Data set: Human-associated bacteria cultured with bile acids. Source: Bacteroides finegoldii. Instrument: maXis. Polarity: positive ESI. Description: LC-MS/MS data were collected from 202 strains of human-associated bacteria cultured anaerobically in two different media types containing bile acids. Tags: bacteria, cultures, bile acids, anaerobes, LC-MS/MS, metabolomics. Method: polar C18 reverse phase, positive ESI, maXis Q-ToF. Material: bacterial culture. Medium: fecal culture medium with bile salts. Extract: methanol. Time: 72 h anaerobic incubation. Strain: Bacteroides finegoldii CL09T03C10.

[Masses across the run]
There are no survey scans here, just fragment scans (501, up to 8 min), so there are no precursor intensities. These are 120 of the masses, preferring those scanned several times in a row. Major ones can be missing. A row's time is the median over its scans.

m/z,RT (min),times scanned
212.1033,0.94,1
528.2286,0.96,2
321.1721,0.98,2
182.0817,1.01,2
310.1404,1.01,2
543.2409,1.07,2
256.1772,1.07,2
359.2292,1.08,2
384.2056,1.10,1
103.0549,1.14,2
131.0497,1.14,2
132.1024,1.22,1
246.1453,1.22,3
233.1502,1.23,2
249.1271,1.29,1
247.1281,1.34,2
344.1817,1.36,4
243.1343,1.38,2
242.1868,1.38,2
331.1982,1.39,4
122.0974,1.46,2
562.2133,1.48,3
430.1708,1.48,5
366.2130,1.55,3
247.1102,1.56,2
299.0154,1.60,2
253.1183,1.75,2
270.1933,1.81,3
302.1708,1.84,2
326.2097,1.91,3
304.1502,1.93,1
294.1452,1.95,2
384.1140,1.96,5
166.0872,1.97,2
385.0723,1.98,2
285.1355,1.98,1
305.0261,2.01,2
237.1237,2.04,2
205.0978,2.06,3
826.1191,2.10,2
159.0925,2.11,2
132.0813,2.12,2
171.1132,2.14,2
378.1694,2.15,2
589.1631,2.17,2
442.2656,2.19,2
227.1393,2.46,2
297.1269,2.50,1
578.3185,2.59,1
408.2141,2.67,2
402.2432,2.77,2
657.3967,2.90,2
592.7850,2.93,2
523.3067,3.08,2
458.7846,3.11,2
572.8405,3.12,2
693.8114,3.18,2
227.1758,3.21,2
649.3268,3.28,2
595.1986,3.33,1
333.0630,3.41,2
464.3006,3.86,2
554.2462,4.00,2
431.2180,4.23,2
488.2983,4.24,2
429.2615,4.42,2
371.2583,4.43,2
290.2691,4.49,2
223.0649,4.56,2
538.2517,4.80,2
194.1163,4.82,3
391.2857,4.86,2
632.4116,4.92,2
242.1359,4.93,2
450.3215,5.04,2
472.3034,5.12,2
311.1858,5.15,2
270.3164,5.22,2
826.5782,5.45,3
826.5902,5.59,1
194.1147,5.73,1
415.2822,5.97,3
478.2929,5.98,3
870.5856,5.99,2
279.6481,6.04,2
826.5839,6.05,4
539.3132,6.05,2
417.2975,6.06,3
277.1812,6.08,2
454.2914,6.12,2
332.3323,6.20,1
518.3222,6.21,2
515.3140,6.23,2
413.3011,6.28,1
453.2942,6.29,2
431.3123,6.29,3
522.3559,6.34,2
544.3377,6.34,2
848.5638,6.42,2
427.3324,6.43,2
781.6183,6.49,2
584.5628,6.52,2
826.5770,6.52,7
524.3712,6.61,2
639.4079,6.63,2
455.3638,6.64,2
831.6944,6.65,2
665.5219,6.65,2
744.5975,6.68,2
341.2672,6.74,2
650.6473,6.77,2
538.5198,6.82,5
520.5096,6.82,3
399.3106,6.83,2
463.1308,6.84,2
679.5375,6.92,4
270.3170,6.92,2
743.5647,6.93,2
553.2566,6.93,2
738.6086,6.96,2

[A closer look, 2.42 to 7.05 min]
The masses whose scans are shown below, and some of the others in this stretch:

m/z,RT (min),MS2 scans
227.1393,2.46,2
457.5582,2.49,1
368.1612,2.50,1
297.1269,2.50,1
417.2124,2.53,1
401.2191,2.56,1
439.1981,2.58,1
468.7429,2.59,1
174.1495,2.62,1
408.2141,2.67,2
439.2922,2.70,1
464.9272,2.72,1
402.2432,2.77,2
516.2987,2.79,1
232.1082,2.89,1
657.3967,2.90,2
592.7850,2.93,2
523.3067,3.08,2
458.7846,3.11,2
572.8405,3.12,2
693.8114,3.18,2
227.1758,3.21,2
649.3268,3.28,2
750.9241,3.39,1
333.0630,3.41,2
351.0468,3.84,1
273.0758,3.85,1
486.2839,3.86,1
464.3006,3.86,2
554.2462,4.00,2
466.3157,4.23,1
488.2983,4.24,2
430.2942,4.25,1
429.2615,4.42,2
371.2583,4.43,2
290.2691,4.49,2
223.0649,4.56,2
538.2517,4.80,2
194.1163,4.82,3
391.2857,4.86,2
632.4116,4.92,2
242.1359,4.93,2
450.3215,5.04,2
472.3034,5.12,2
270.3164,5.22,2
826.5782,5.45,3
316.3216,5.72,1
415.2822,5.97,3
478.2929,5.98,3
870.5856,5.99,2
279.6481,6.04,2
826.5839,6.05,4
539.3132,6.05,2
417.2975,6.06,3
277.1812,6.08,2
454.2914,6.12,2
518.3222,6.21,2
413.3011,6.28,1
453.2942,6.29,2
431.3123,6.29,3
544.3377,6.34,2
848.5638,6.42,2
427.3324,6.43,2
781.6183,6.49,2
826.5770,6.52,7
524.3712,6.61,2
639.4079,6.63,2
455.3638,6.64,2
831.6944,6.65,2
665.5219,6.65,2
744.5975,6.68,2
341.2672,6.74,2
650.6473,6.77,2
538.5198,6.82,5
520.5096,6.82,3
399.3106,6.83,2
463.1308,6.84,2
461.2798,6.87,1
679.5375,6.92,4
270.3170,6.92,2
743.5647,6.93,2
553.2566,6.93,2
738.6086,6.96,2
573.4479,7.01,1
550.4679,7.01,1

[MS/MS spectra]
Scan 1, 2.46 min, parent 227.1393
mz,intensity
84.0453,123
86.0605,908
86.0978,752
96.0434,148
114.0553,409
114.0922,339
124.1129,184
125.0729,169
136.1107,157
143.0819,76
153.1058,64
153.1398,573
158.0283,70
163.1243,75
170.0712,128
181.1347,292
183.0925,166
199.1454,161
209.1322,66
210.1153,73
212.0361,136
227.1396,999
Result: Likely cyclo(L-Leu-L-4-Hyp), CC(C)CC1NC(=O)C2CC(O)CN2C1=O or a close isomer (C11H18N2O3, [M+H]+). (p = 0.82). Likely class: Carboxylic acids and derivatives.
Peaks:
227.1396 C11H19N2O3+ precursor
199.1454 C10H19N2O2+ (CO lost)
181.1347 C10H17N2O+ (CH2O2 lost)
163.1243 C10H15N2+ (CH2O2 + H2O lost)
153.1398 C9H17N2+ (C2H2O3 lost)
143.0819 C6H11N2O2+ (C5H8O lost)
124.1129 C8H14N+ (C3H5NO3 lost)
114.0922 C6H12NO+ (C5H7NO2 lost)
114.0553 C5H8NO2+ (C6H11NO lost)
86.0978 C5H12N+ (C6H7NO3 lost)
86.0605 C4H8NO+ (C7H11NO2 lost)
84.0453 C4H6NO+ (C7H13NO2 lost)
Possible structures for C11H18N2O3 [M+H]+ (probability):
cyclo(L-Leu-L-4-Hyp), CC(C)CC1NC(=O)C2CC(O)CN2C1=O 26%
CC(C)CC1NC(=O)C2C(O)CCN2C1=O 13%
CCC(C)C1NC(=O)C2CC(O)CN2C1=O 5%
other 56%

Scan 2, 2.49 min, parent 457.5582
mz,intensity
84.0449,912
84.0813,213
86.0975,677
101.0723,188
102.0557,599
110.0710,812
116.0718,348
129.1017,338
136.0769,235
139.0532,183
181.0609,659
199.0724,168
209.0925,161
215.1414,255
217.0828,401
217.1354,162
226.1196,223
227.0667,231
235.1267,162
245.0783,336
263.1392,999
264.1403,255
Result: Fragments with one fitting formula: 136.0769 C8H10NO+, 116.0718 C5H10NO2+, 110.0710 C5H8N3+, 102.0557 C4H8NO2+, 86.0975 C5H12N+, 84.0813 C5H10N+, 84.0449 C4H6NO+. Possible markers: 136.0769 (tyrosine immonium), 110.0710 (histidine immonium), 86.0975 (leucine or isoleucine immonium). No confident formula. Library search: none.

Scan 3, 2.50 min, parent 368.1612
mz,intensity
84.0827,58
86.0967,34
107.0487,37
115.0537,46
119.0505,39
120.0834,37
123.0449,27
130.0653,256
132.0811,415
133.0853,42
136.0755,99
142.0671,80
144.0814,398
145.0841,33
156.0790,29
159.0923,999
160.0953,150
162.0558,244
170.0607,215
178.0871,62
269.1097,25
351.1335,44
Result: Tentatively Tryptophyltyrosine, NC(Cc1c[nH]c2ccccc12)C(=O)NC(Cc1ccc(O)cc1)C(=O)O or a related isomer (C20H21N3O4, [M+H]+). (p = 0.69). Likely class: Carboxylic acids and derivatives.
Peaks:
178.0871 C10H12NO2+ (C10H10N2O2 lost)
170.0607 C11H8NO+ (C9H14N2O3 lost)
162.0558 C9H8NO2+
159.0923 C10H11N2+
144.0814 C10H10N+
136.0755 C8H10NO+
132.0811 C9H10N+
130.0653 C9H8N+

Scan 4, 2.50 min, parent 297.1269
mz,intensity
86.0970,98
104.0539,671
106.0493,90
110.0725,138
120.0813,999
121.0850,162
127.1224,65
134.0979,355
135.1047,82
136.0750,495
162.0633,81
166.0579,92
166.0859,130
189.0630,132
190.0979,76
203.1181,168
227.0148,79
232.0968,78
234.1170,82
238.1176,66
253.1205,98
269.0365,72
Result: Tentatively H-Met-Phe-OH, CSCCC(N)C(=O)NC(Cc1ccccc1)C(=O)O or a related isomer (C14H20N2O3S, [M+H]+). (p = 0.58). Likely class: Carboxylic acids and derivatives.
Peaks:
232.0968 C13H14NO3+
203.1181 C12H15N2O+ (C2H6O2S lost)
134.0979 C9H12N+ (C5H9NO3S lost)
120.0813 C8H10N+ (C6H11NO3S lost)
104.0539 C4H10NS+ (C10H11NO3 lost)
86.0970 C5H12N+

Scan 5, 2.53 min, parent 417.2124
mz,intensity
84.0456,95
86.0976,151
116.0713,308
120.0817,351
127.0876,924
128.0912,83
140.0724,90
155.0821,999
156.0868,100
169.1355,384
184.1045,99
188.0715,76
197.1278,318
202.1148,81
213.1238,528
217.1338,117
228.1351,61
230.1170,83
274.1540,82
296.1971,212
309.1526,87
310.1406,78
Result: Likely formula C21H28N4O5 ([M+H]+, ion C21H29N4O5+). This scan alone may not settle the call. (p = 0.71).
Peaks:
310.1406 C14H20N3O5+ (C7H9N lost)
296.1971 C15H26N3O3+ (C6H3NO2 lost)
228.1351 C10H18N3O3+ (C11H11NO2 lost)
217.1338 C13H17N2O+
213.1238 C10H17N2O3+
188.0715 C11H10NO2+
155.0821 C7H11N2O2+
127.0876 C6H11N2O+
120.0817 C8H10N+
116.0713 C5H10NO2+
86.0976 C5H12N+
84.0456 C4H6NO+
Possible structures for C21H28N4O5 [M+H]+ (probability):
NCC(=O)N1CCCC1C(=O)NC(Cc1ccccc1)C(=O)N1CCCC1C(=O)O (in silico) 13%
other 87%

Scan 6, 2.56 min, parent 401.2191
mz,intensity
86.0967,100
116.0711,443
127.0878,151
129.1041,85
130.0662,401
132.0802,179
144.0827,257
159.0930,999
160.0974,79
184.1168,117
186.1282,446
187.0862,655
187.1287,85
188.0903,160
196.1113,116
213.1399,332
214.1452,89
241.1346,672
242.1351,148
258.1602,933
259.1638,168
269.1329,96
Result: Likely CC(C)C(NC(=O)C(N)Cc1c[nH]c2ccccc12)C(=O)N1CCCC1C(=O)O or a close isomer (C21H28N4O4, [M+H]+). (p = 0.73). Likely class: Carboxylic acids and derivatives.
Peaks:
258.1602 C15H20N3O+ (C6H9NO3 lost)
241.1346 C15H17N2O+ (C6H12N2O3 lost)
213.1399 C14H17N2+ (C7H12N2O4 lost)
186.1282 C13H16N+
159.0930 C10H11N2+
130.0662 C9H8N+
127.0878 C6H11N2O+
116.0711 C5H10NO2+
86.0967 C5H12N+

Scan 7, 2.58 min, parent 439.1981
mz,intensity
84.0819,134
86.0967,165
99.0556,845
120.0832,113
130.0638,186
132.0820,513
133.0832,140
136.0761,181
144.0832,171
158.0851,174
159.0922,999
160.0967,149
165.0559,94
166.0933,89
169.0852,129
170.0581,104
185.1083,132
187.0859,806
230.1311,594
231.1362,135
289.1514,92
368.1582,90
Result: Likely formula C23H26N4O5 ([M+H]+, ion C23H27N4O5+). (p = 0.83).
Peaks:
289.1514 C11H21N4O5+ (C12H6 lost)
230.1311 C15H18O2+•
185.1083 C12H13N2+
170.0581 C8H10O4+•
169.0852 C7H11N3O2+•
165.0559 C9H9O3+
159.0922 C10H11N2+
158.0851 C10H10N2+•
136.0761 C8H10NO+
132.0820 C9H10N+
99.0556 C4H7N2O+
86.0967 C5H12N+
84.0819 C5H10N+
Possible structures for C23H26N4O5 [M+H]+ (probability):
CC(N)C(=O)NC(Cc1c[nH]c2ccccc12)C(=O)NC(Cc1ccc(O)cc1)C(=O)O 45%
CC(NC(=O)C(N)Cc1c[nH]c2ccccc12)C(=O)NC(Cc1ccc(O)cc1)C(=O)O 7%
other 48%

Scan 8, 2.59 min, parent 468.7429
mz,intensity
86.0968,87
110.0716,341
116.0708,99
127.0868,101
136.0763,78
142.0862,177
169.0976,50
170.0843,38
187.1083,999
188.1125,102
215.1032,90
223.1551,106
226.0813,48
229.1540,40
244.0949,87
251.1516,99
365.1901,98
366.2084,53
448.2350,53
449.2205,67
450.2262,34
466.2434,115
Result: Fragments with one fitting formula: 136.0763 C8H10NO+, 116.0708 C5H10NO2+, 110.0716 C5H8N3+, 86.0968 C5H12N+. Possible markers: 110.0716 (histidine immonium). No confident formula. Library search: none.

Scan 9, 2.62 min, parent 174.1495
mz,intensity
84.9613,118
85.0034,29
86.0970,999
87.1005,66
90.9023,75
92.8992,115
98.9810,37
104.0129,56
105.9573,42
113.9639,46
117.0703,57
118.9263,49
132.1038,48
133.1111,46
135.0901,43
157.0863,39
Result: Likely formula C9H19NO2 ([M+H]+, ion C9H20NO2+). (p = 0.89). Likely class: Carboxylic acids and derivatives. This scan alone may not settle the call.
Peaks:
86.0970 C5H12N+ (C4H8O2 lost)

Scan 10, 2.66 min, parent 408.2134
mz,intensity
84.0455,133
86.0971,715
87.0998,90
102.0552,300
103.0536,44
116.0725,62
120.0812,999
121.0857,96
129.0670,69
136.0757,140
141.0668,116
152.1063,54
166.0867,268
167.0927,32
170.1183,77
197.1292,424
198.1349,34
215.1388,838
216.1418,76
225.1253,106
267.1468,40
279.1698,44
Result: Tentatively Glu-Ile-Phe, CCC(C)C(NC(=O)C(N)CCC(=O)O)C(=O)NC(Cc1ccccc1)C(=O)O or a related isomer (C20H29N3O6, [M+H]+). (p = 0.53). Likely class: Polypeptides.
Peaks:
225.1253 C11H17N2O3+ (C9H13NO3 lost)
197.1292 C10H17N2O2+
170.1183 C9H16NO2+
166.0867 C9H12NO2+
141.0668 C6H9N2O2+
136.0757 C8H10NO+
129.0670 C5H9N2O2+
120.0812 C8H10N+
102.0552 C4H8NO2+
86.0971 C5H12N+
84.0455 C4H6NO+

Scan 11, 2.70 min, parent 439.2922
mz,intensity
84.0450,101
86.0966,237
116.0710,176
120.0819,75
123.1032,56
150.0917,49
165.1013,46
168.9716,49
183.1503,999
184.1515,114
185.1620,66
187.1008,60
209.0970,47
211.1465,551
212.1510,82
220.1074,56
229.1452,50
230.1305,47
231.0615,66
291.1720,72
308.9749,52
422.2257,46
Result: Likely formula C22H38N4O5 ([M+H]+, ion C22H39N4O5+). (p = 0.93). Likely class: Polypeptides. This scan alone may not settle the call.
Peaks:
291.1720 C16H23N2O3+ (C6H16N2O2 lost)
230.1305 C13H16N3O+
209.0970 C15H13O+
183.1503 C10H19N2O+
150.0917 C9H12NO+
120.0819 C8H10N+
116.0710 C5H10NO2+
86.0966 C5H12N+
84.0450 C4H6NO+
Possible structures for C22H38N4O5 [M+H]+ (probability):
CCC(C)C(N)C(=O)N1CCCC1C(=O)NC(CC(C)C)C(=O)N1CCCC1C(=O)O (in silico) 6%
CC(C)CC(N)C(=O)N1CCCC1C(=O)NC(CC(C)C)C(=O)N1CCCC1C(=O)O (in silico) 6%
CCC(C)C(NC(=O)C1CCCN1C(=O)C(N)CC(C)C)C(=O)N1CCCC1C(=O)O (in silico) 4%
other 84%

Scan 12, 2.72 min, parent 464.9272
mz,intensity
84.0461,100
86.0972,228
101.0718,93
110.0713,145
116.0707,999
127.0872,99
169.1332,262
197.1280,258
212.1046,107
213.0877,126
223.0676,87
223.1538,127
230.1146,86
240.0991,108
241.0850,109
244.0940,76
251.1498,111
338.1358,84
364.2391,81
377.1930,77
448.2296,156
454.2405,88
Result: Fragments with one fitting formula: 127.0872 C6H11N2O+, 116.0707 C5H10NO2+, 110.0713 C5H8N3+, 101.0718 C4H9N2O+, 86.0972 C5H12N+. Possible markers: 86.0972 (leucine or isoleucine immonium). No confident formula. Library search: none.

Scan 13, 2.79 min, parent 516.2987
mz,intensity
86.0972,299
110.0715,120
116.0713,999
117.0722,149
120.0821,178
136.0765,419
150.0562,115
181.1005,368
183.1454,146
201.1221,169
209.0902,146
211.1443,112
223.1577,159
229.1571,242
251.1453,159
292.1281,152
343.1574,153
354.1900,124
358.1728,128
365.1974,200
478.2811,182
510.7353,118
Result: Fragments with one fitting formula: 136.0765 C8H10NO+, 120.0821 C8H10N+, 116.0713 C5H10NO2+, 110.0715 C5H8N3+, 86.0972 C5H12N+. Possible markers: 136.0765 (tyrosine immonium), 120.0821 (phenylalanine immonium), 86.0972 (leucine or isoleucine immonium). No confident formula. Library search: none.

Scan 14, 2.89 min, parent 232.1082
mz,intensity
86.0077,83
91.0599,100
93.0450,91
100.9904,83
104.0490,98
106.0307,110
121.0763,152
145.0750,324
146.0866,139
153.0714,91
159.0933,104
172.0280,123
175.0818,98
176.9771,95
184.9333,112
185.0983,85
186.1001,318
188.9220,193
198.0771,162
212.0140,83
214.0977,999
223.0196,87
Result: Likely formula C12H13N3O2 ([M+H]+, ion C12H14N3O2+).

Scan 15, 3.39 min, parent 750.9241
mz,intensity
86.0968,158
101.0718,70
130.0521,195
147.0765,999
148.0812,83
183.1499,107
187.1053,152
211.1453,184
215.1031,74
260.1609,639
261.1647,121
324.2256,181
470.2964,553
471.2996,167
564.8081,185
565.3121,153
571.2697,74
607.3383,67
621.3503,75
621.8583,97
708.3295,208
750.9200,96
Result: Fragments with one fitting formula: 147.0765 C5H11N2O3+, 101.0718 C4H9N2O+, 86.0968 C5H12N+. Possible markers: 86.0968 (leucine or isoleucine immonium). No confident formula. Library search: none.

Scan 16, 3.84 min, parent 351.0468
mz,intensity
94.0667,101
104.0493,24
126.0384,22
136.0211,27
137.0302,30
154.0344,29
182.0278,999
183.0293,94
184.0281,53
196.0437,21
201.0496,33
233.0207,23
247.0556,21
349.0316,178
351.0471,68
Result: Likely formula C15H14N2O4S2 ([M+H]+, ion C15H15N2O4S2+). (p = 0.85).
Peaks:
351.0471 C15H15N2O4S2+ precursor
182.0278 C8H8NO2S+ (C7H7NO2S lost)

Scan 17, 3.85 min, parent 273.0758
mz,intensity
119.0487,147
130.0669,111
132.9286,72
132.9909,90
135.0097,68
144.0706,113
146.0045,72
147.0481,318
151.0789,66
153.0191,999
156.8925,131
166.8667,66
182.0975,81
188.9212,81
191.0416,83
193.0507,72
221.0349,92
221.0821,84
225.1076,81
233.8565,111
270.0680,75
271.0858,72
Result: Tentatively naringenin, O=C1CC(c2ccc(O)cc2)Oc2cc(O)cc(O)c21 or a related isomer (C15H12O5, [M+H]+). (p = 0.56).
Peaks:
193.0507 C10H9O4+ (C5H4O lost)
153.0191 C7H5O4+ (C8H8O lost)
Possible structures for C15H12O5 [M+H]+ (probability):
naringenin, O=C1CC(c2ccc(O)cc2)Oc2cc(O)cc(O)c21 10%
Naringenin chalcone, O=C(C=Cc1ccc(O)cc1)c1c(O)cc(O)cc1O 7%
other 83%

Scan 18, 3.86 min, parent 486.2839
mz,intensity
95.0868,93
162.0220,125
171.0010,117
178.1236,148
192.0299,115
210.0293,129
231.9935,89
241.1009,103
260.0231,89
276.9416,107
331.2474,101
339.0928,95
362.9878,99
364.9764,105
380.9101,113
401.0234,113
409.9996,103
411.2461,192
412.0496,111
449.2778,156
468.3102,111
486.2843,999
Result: Tentative composition C26H41NNaO6+. This ion alone may not settle the call.

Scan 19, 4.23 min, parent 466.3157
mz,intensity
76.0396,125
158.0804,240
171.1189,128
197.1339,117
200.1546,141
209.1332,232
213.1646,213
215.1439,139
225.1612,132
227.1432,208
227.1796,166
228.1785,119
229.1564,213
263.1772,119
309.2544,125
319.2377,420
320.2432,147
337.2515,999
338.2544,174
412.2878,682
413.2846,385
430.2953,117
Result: [M+H]+ of C26H43NO6, probably glycocholic acid, CC(CCC(=O)NCC(=O)O)C1CCC2C3C(O)CC4CC(O)CCC4(C)C3CC(O)C12C.

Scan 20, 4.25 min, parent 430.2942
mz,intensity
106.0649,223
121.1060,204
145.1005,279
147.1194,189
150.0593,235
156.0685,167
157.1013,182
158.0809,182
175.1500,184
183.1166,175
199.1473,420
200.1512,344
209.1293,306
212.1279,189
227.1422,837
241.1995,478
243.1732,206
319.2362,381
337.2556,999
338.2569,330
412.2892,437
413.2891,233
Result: Appears at about the same time as scan 19, and together they fit one molecule, C26H43NO6, as [M+H]+ there and [M+H-2H2O]+ here. So this ion is probably C26H40NO4+.

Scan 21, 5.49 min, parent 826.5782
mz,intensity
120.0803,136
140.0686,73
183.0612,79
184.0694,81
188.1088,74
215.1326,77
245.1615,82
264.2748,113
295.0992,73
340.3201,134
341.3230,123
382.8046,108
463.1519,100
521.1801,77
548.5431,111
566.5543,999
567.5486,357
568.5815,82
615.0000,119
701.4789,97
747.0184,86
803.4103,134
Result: A weak lead: PI-Cer 36:0;O3, C42H84NO12P, [M+H]+. This scan alone may not settle the call. (p = 0.66).
Peaks:
566.5543 C36H72NO3+
548.5431 C36H70NO2+
341.3230 C25H41+
295.0992 C18H15O4+
188.1088 C12H14NO+

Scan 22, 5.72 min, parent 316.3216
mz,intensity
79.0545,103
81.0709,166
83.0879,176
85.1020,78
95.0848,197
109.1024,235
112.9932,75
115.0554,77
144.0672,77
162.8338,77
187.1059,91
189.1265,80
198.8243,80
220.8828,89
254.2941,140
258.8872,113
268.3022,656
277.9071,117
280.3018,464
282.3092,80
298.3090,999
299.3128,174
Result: Ion formula C19H42NO2+; adduct and structure open.

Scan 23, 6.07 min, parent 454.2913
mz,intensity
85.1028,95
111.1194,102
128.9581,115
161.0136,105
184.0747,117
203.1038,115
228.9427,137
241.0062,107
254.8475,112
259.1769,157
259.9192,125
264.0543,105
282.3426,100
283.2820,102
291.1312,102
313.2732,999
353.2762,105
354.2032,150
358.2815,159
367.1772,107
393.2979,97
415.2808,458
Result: Ion formula C21H45NO7P+; adduct and structure open. This scan alone may not settle the call.

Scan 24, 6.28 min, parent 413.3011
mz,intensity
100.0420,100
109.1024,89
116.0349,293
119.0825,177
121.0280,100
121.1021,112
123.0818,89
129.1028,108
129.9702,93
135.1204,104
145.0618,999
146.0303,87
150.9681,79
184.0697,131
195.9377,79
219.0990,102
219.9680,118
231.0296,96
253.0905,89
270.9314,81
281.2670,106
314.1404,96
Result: Tentative composition C22H41N2O5+. (p = 0.70).
Peaks:
219.0990 C8H15N2O5+ (C14H26 lost)
145.0618 C5H9N2O3+
129.1028 C6H13N2O+
123.0818 C8H11O+
121.1021 C9H13+
119.0825 C4H11N2O2+
116.0349 C4H6NO3+
109.1024 C8H13+

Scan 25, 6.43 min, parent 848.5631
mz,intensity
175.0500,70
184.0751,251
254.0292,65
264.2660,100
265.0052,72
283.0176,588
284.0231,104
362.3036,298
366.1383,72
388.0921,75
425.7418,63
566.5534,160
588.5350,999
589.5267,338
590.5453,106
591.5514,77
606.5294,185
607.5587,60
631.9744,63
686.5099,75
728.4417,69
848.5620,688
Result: A weak lead: PI-Cer 36:0;O3, C42H84NO12P, [M+Na]+. (p = 0.56).
Peaks:
848.5620 C42H84NNaO12P+ precursor
566.5534 C36H72NO3+
362.3036 C21H41NNaO2+
175.0500 C5H13NaO3P+

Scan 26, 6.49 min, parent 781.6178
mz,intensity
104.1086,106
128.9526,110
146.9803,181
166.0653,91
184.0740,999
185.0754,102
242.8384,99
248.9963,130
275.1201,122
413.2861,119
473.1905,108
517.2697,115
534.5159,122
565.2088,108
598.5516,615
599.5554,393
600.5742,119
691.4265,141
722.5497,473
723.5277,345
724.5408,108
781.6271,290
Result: A weak lead: SM 40:4;O2, C45H85N2O6P, [M+H]+. This scan alone may not settle the call. (p = 0.62).
Peaks:
781.6271 C45H86N2O6P+ precursor
722.5497 C42H77NO6P+ (C3H9N lost)
600.5742 C40H74NO2+ (C5H12NO4P lost)
413.2861 C30H37O+
184.0740 C5H15NO4P+
166.0653 C12H8N+

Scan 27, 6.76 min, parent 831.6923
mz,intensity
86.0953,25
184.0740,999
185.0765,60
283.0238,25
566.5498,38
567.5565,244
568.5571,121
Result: Likely formula C47H95N2O7P ([M+H]+, ion C47H96N2O7P+). (p = 0.73).
Peaks:
184.0740 C5H15NO4P+

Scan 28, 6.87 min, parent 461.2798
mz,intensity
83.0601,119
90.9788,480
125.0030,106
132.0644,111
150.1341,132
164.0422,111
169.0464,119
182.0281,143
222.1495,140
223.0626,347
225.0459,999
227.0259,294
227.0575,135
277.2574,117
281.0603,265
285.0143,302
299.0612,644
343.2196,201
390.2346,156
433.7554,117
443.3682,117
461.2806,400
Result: Fragments with one fitting formula: 83.0601 C4H7N2+. No confident formula. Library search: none.

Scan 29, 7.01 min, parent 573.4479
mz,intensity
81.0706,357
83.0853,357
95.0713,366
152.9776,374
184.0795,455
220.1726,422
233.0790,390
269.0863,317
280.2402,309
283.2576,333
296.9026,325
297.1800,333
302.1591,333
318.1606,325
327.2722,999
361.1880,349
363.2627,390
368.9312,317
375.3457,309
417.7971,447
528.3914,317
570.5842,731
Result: Precursor loses C2H7N to 528.3914. Fragments with one fitting formula: 83.0853 C6H11+, 81.0706 C6H9+. No confident formula. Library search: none.

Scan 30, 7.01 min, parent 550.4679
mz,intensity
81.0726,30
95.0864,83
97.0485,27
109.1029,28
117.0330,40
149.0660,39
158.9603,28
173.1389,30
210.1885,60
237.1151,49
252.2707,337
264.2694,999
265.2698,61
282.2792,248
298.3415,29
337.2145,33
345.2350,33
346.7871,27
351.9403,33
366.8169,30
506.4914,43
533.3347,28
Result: Tentative formulas, best first: C30H64NO7+ 0.62. Under C30H64NO7+: peaks explained: 282.2792 C18H36NO+, 264.2694 C18H34N+, 252.2707 C17H34N+, 95.0864 C7H11+. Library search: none.

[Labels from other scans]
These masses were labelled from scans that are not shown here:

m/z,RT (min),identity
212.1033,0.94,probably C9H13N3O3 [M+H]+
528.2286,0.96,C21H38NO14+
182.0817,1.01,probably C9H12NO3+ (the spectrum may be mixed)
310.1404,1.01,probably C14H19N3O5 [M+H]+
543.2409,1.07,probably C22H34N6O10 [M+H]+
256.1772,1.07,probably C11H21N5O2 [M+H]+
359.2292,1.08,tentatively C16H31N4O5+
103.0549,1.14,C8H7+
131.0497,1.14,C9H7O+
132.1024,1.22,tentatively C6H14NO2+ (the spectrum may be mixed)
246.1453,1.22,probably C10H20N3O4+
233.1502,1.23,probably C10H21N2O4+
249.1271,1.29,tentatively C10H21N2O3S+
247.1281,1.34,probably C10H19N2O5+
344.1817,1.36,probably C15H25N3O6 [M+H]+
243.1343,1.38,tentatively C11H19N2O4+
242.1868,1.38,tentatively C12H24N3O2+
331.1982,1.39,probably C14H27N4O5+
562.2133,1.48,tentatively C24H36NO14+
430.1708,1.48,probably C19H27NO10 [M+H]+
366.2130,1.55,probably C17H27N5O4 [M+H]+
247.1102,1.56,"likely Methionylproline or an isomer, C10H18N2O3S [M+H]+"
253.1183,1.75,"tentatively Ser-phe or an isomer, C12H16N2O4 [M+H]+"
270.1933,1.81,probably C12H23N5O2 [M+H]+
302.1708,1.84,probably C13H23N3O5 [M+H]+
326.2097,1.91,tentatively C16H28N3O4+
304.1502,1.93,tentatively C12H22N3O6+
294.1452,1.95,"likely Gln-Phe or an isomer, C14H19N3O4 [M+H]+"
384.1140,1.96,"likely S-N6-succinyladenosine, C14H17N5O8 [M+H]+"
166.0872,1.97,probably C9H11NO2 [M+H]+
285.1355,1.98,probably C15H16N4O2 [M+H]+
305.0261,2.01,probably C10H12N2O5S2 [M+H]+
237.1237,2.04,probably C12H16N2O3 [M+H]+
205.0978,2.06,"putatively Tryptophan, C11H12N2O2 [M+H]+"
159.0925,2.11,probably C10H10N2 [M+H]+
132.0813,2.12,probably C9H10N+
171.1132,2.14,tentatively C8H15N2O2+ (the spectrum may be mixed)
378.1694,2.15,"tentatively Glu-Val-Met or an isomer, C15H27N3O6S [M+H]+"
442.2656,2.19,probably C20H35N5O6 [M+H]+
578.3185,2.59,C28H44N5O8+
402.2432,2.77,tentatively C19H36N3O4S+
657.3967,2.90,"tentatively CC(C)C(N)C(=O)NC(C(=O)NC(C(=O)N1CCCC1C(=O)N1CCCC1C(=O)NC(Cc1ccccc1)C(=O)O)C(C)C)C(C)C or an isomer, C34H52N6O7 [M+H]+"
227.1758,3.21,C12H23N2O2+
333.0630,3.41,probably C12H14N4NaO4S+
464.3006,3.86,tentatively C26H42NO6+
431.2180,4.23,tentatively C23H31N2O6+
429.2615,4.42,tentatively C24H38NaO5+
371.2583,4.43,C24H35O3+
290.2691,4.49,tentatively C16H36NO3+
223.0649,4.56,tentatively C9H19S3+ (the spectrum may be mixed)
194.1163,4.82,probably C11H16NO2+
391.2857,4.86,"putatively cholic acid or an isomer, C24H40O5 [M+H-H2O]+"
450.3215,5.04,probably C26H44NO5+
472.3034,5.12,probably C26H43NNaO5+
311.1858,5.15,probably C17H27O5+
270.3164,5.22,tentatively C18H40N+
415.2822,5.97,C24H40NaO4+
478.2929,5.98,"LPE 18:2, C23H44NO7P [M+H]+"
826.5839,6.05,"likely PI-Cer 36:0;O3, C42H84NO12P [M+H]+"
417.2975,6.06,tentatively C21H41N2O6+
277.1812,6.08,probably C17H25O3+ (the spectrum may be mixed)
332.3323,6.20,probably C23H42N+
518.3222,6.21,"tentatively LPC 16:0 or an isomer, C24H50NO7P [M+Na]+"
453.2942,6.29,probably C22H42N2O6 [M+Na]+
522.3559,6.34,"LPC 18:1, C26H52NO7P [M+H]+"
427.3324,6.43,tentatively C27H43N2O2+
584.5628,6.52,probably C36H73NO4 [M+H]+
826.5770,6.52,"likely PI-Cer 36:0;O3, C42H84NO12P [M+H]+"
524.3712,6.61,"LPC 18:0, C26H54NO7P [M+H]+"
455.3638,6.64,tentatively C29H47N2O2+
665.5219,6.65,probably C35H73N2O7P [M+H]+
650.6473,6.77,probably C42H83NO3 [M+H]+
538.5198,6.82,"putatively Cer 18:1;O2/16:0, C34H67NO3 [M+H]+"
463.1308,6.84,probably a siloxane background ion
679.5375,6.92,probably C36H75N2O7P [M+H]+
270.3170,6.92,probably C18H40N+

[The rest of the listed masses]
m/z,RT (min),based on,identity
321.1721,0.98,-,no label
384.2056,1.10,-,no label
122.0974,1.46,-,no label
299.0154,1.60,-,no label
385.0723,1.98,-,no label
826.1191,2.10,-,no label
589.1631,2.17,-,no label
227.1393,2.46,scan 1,"likely cyclo(L-Leu-L-4-Hyp) or an isomer, C11H18N2O3 [M+H]+"
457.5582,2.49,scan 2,no label
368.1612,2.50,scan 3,"tentatively Tryptophyltyrosine or an isomer, C20H21N3O4 [M+H]+"
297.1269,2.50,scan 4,"tentatively H-Met-Phe-OH or an isomer, C14H20N2O3S [M+H]+"
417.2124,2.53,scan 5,probably C21H28N4O5 [M+H]+
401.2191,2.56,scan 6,"likely CC(C)C(NC(=O)C(N)Cc1c[nH]c2ccccc12)C(=O)N1CCCC1C(=O)O or an isomer, C21H28N4O4 [M+H]+"
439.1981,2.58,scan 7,probably C23H26N4O5 [M+H]+
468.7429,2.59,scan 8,no label
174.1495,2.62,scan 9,probably C9H19NO2 [M+H]+
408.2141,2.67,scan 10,"tentatively Glu-Ile-Phe or an isomer, C20H29N3O6 [M+H]+"
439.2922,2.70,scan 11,probably C22H38N4O5 [M+H]+
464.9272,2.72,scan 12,no label
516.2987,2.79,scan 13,no label
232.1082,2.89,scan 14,probably C12H13N3O2 [M+H]+
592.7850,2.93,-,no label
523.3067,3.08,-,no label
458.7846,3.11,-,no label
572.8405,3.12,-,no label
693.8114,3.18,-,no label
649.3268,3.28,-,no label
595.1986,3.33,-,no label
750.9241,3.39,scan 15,no label
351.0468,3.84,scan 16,probably C15H14N2O4S2 [M+H]+
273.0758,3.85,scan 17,"tentatively naringenin or an isomer, C15H12O5 [M+H]+"
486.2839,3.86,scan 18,tentatively C26H41NNaO6+
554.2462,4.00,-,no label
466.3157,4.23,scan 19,"likely glycocholic acid, C26H43NO6 [M+H]+"
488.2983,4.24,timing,probably [M+Na]+ of the molecule that gives 466.3157 (likely glycocholic acid)
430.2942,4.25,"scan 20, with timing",probably [M+H-2H2O]+ of the molecule that gives 466.3157 (likely glycocholic acid)
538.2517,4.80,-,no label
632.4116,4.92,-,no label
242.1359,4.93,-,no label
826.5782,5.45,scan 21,"tentatively PI-Cer 36:0;O3, C42H84NO12P [M+H]+"
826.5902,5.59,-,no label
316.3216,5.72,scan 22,probably C19H42NO2+
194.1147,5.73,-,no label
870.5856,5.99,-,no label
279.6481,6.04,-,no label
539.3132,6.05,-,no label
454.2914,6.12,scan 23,probably C21H45NO7P+
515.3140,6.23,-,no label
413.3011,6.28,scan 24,tentatively C22H41N2O5+
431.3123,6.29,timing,probably [M+H]+ of the molecule that gives 453.2942 (C22H42N2O6)
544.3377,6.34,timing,probably [M+Na]+ of the molecule that gives 522.3559 (LPC 18:1)
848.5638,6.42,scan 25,"tentatively PI-Cer 36:0;O3, C42H84NO12P [M+Na]+"
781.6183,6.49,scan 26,"tentatively SM 40:4;O2, C45H85N2O6P [M+H]+"
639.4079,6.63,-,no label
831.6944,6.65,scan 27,probably C47H95N2O7P [M+H]+
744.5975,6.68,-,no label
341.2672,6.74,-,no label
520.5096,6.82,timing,probably [M+H-H2O]+ of the molecule that gives 538.5198 (putatively Cer 18:1;O2/16:0)
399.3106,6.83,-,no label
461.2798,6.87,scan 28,no label
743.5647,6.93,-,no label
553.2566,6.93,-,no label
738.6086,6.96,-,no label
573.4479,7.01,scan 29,no label
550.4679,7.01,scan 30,no label

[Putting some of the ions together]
- At 4.23 min, 3 masses probably come from one molecule, likely glycocholic acid (C26H43NO6): 466.3157 [M+H]+, 488.2983 [M+Na]+ and 430.2942 [M+H-2H2O]+.
- At 6.29 min, 2 masses probably come from one molecule, C22H42N2O6: 453.2942 [M+Na]+ and 431.3123 [M+H]+.
- At 6.34 min, 2 masses probably come from one molecule, LPC 18:1 (C26H52NO7P): 522.3559 [M+H]+ and 544.3377 [M+Na]+.
- At 6.82 min, 2 masses probably come from one molecule, putatively Cer 18:1;O2/16:0 (C34H67NO3): 538.5198 [M+H]+ and 520.5096 [M+H-H2O]+.